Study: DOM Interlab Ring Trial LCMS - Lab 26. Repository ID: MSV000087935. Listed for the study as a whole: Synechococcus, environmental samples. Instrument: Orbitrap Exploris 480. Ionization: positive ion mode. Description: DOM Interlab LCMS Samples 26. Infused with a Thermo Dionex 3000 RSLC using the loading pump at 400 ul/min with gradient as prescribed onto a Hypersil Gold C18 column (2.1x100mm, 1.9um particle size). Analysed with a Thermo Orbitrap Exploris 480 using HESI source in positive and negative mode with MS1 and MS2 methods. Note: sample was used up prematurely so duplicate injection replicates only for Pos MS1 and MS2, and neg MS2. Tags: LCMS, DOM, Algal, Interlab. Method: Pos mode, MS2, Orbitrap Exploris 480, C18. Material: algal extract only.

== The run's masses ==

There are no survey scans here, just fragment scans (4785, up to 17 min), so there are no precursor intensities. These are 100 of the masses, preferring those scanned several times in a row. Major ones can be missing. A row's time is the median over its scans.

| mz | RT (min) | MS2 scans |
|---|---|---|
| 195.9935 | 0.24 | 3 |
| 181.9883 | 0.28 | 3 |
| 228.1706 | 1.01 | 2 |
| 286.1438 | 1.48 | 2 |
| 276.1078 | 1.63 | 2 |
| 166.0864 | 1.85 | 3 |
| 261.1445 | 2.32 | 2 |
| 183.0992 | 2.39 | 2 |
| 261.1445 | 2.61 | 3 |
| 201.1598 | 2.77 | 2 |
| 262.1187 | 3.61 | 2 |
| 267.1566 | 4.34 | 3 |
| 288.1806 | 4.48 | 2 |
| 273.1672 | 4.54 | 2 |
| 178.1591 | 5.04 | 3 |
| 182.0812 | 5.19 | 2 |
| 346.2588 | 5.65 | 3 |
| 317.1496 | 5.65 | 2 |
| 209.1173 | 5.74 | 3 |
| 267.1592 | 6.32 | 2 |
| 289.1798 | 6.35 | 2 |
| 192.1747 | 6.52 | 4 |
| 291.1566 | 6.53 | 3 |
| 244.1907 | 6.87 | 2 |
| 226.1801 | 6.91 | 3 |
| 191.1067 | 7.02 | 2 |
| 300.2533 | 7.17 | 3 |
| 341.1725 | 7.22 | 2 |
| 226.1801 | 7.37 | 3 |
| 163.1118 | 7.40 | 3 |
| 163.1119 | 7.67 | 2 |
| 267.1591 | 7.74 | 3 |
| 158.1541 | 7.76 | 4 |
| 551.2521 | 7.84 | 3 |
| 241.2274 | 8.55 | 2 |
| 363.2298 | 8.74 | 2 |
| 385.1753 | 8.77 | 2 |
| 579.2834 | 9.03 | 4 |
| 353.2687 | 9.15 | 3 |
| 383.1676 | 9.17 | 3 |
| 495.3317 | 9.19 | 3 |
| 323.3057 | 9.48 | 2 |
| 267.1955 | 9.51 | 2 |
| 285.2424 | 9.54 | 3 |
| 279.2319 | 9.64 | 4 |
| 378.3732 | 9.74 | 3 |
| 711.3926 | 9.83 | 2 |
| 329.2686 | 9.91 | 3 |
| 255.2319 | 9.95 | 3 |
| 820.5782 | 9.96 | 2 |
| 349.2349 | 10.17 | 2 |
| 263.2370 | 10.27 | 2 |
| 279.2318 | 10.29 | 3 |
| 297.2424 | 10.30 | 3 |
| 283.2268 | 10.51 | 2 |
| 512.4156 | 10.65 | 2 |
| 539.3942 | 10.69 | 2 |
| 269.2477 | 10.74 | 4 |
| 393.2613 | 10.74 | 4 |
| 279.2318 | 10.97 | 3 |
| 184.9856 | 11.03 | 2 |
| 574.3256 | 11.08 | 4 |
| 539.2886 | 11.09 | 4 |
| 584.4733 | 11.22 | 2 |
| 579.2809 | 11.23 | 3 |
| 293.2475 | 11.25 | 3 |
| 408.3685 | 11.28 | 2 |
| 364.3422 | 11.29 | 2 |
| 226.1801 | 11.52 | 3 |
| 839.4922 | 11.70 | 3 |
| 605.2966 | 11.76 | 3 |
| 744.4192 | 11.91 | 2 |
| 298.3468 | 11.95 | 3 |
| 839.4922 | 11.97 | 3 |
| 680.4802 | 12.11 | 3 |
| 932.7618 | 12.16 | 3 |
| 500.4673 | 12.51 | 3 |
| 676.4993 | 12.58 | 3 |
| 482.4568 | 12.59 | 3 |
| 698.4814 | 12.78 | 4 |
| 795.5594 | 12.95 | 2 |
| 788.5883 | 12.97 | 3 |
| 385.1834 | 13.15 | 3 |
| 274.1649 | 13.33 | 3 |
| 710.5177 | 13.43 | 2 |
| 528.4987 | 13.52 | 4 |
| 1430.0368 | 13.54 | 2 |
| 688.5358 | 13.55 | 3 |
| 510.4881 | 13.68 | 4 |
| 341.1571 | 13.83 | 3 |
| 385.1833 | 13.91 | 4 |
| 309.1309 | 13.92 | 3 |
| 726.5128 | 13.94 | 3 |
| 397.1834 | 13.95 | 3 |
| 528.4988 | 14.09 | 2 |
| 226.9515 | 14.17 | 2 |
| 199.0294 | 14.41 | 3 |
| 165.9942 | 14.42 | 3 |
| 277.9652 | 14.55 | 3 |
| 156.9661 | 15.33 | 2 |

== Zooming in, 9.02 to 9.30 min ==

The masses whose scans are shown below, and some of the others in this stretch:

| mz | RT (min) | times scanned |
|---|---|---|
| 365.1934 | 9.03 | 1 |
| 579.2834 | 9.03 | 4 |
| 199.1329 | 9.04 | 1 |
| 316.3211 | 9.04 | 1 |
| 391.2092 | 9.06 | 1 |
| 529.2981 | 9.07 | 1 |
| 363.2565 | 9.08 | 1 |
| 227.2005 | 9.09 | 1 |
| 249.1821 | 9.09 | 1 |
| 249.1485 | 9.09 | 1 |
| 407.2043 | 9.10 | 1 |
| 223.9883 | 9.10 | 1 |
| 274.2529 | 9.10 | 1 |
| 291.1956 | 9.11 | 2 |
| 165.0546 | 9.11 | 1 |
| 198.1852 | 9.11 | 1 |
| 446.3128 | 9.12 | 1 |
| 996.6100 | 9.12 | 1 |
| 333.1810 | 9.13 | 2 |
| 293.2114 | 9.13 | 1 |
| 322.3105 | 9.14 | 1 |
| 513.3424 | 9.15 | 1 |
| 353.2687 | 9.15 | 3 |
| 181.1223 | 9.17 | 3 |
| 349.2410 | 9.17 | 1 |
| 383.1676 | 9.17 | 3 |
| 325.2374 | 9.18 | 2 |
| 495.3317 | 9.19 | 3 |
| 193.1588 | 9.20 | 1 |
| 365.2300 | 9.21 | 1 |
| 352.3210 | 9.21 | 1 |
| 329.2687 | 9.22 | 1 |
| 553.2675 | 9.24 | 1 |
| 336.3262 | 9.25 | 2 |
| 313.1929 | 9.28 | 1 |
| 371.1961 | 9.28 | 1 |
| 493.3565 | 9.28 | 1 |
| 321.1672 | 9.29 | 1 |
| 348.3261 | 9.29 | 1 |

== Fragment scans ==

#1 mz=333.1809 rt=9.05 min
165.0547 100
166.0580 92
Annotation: Isoxaben, CCC(C)(CC)c1cc(NC(=O)c2c(OC)cccc2OC)on1; C18H24N2O4, [M+H]+. No standard was run. (p = 0.94).
Chance of each structure for C18H24N2O4 [M+H]+: Isoxaben, CCC(C)(CC)c1cc(NC(=O)c2c(OC)cccc2OC)on1 (0.94) | something else (0.06)

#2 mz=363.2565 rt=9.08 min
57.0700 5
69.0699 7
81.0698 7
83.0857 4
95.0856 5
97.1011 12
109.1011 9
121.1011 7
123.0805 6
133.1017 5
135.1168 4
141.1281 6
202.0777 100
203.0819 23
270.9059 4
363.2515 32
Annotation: Low-mass fragments fit 121.1011 C9H13+, 109.1011 C8H13+, 97.1011 C7H13+, 81.0698 C6H9+, 69.0699 C5H9+.

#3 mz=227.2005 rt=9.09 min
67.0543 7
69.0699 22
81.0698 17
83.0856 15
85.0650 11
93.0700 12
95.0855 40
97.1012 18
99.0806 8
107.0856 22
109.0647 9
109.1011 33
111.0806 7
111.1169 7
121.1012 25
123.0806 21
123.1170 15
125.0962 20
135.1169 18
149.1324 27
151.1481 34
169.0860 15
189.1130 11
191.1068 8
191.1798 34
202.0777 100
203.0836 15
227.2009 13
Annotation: Losses from the precursor: 2 H2O to 191.1798. Ion C14H27O2+, likely [M+H]+ of C14H26O2; structure open. (p = 0.99)

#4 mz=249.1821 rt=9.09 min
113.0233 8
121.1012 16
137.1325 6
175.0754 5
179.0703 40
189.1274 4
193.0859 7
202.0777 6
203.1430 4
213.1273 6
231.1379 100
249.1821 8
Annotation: Comes out with scan 3, and together they fit one molecule, C14H26O2, as [M+H]+ there and [M+Na]+ here. The ion is then C14H26NaO2+.

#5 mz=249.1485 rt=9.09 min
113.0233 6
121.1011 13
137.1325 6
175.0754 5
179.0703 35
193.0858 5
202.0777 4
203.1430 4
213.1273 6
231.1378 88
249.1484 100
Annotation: Ion C15H21O3+, likely [M+H]+ of C15H20O3; structure open. (p = 0.77)

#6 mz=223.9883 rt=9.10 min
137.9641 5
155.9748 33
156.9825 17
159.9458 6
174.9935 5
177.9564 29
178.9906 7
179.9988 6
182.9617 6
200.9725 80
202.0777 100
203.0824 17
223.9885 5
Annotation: Likely metal adduct ion. (p = 0.80)

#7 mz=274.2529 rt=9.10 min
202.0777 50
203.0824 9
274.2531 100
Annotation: Tentative composition C19H32N+.

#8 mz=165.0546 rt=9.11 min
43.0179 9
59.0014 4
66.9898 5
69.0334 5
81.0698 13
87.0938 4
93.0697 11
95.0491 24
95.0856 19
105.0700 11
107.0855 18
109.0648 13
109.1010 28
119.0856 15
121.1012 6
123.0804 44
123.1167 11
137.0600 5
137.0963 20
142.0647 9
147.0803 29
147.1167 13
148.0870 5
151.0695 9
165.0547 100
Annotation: Losses from the precursor: CO to 137.0600. Composition C9H9O3+; not identified further. This scan alone may not settle the call.

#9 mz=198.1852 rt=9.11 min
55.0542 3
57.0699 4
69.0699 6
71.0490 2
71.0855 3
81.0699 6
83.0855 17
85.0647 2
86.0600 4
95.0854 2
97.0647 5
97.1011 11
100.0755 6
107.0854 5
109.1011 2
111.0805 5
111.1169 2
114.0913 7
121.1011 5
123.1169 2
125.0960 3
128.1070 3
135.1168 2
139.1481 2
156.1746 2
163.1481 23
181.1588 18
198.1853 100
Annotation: Composition C12H24NO+; not identified further. (p = 1.00)

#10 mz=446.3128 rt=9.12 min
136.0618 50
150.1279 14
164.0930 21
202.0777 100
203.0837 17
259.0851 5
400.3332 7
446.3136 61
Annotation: Low-mass fragments fit 164.0930 C7H10N5+, 150.1279 C10H16N+, 136.0618 C5H6N5+. Formula candidates: C24H40N5O3+ 0.19.

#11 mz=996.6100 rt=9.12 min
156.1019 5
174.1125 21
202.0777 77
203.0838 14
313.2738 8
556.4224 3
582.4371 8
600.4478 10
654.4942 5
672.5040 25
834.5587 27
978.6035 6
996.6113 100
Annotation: Losses from the precursor: C6H10O5 to 834.5587, C12H20O10 to 672.5040. Low-mass fragments fit 174.1125 C8H16NO3+, 156.1019 C8H14NO2+.

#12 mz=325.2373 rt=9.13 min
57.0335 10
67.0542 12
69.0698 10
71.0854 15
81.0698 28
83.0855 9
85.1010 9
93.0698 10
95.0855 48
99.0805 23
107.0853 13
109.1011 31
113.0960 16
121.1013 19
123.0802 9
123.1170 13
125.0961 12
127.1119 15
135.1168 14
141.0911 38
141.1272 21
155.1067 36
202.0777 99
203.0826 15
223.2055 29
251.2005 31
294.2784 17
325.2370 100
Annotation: Tentative composition C19H33O4+. (p = 0.74)

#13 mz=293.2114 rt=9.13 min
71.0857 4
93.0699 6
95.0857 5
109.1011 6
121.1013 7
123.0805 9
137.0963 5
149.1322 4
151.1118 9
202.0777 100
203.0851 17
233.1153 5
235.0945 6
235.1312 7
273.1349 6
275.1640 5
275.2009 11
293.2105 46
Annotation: Losses from the precursor: H2O to 275.2009. Assigned product ions: 275.2009 C18H27O2+, 151.1118 C10H15O+. Composition C18H29O3+; not identified further.

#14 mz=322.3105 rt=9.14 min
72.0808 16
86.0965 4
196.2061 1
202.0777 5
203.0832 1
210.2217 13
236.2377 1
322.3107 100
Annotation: Fragments: 210.2217 C14H28N+, 196.2061 C13H26N+, 86.0965 C5H12N+, 72.0808 C4H10N+. Composition C21H40NO+; not identified further. (p = 0.98)

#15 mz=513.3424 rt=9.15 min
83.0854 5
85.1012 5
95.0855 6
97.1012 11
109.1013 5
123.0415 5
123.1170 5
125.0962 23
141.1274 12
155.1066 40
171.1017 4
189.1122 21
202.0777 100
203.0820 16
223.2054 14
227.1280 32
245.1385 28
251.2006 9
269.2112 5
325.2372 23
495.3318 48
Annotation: Losses from the precursor: H2O to 495.3318. Tentative composition C28H49O8+. (p = 0.64)

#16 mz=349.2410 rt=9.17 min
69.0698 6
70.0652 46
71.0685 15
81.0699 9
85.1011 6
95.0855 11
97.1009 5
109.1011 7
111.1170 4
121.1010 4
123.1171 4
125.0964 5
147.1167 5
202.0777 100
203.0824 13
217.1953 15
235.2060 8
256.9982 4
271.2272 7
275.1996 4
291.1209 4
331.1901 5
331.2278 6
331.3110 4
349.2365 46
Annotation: Low-mass fragments fit 109.1011 C8H13+, 95.0855 C7H11+, 85.1011 C6H13+, 81.0699 C6H9+, 70.0652 C4H8N+.

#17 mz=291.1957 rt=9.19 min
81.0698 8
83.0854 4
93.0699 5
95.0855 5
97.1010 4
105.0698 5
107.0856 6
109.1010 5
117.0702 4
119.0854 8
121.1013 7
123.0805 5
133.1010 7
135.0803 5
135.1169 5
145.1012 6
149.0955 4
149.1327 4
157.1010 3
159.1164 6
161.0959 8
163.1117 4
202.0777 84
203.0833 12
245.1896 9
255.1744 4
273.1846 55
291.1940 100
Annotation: Losses from the precursor: H2O to 273.1846, CH2O2 to 245.1896. Composition C18H27O3+; not identified further.

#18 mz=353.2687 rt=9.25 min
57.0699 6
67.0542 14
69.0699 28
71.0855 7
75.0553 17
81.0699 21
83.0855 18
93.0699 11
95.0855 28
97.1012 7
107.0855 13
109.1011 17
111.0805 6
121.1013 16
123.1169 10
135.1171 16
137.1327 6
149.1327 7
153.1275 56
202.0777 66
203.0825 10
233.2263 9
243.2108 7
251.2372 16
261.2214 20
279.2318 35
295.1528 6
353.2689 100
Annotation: Composition C21H37O4+; not identified further. (p = 1.00)

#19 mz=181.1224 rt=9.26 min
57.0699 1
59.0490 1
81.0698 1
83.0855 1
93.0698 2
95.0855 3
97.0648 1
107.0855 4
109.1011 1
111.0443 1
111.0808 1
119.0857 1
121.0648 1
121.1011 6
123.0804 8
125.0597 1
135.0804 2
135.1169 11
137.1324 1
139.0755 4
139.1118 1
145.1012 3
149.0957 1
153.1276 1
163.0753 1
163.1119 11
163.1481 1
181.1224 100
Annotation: Fragments: 163.1119 C11H15O+, 135.1169 C10H15+, 123.0804 C8H11O+. Putatively Dihydroactinidiolide (C11H16O2, [M+H]+): C1=C2C(C)(C)CCCC2(C)OC1=O

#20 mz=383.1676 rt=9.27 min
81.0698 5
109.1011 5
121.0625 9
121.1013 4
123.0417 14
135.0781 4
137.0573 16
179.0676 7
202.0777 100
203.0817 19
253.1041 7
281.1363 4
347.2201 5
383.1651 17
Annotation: Formula candidates: C17H28NaO8+ 0.49.

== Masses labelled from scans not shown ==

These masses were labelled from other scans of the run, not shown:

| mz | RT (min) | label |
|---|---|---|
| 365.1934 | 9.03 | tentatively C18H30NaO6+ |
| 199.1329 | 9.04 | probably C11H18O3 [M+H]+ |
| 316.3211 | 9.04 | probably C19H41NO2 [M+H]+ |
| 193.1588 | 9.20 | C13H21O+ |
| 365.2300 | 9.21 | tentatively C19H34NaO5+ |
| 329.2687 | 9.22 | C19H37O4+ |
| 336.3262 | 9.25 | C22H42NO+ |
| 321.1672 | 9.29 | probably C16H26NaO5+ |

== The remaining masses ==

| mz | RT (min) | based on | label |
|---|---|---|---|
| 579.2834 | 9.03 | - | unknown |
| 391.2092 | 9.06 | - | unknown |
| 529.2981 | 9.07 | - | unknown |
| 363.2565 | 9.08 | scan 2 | unknown |
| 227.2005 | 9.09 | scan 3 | probably C14H26O2 [M+H]+ |
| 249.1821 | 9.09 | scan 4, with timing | probably [M+Na]+ of the molecule that gives 227.2005 (C14H26O2) |
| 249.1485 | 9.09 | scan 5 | probably C15H20O3 [M+H]+ |
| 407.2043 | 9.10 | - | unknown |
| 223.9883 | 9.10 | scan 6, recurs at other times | probably a metal adduct ion (perhaps background, or a peak's tail) |
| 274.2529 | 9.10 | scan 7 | tentatively C19H32N+ |
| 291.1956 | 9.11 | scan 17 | probably C18H27O3+ |
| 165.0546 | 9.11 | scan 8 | probably C9H9O3+ |
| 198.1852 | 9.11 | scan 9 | C12H24NO+ |
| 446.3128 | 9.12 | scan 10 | unknown |
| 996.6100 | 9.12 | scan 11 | unknown |
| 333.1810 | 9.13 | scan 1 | Isoxaben, C18H24N2O4 [M+H]+ |
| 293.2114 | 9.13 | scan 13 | probably C18H29O3+ |
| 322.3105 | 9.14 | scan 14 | C21H40NO+ |
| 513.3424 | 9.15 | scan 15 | tentatively C28H49O8+ |
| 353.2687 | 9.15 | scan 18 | C21H37O4+ |
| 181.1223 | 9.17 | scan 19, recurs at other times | putatively Dihydroactinidiolide, C11H16O2 [M+H]+ (perhaps background, or a peak's tail) |
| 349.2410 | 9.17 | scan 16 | unknown |
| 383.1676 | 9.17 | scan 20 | unknown |
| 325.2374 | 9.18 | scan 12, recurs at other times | tentatively C19H33O4+ (perhaps background, or a peak's tail) |
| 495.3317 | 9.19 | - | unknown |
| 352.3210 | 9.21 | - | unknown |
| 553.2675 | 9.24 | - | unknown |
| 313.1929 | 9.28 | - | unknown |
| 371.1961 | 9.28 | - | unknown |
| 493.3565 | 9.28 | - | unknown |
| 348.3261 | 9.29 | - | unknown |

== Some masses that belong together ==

- At 9.09 min, 2 masses probably come from one molecule, C14H26O2: 227.2005 [M+H]+ and 249.1821 [M+Na]+.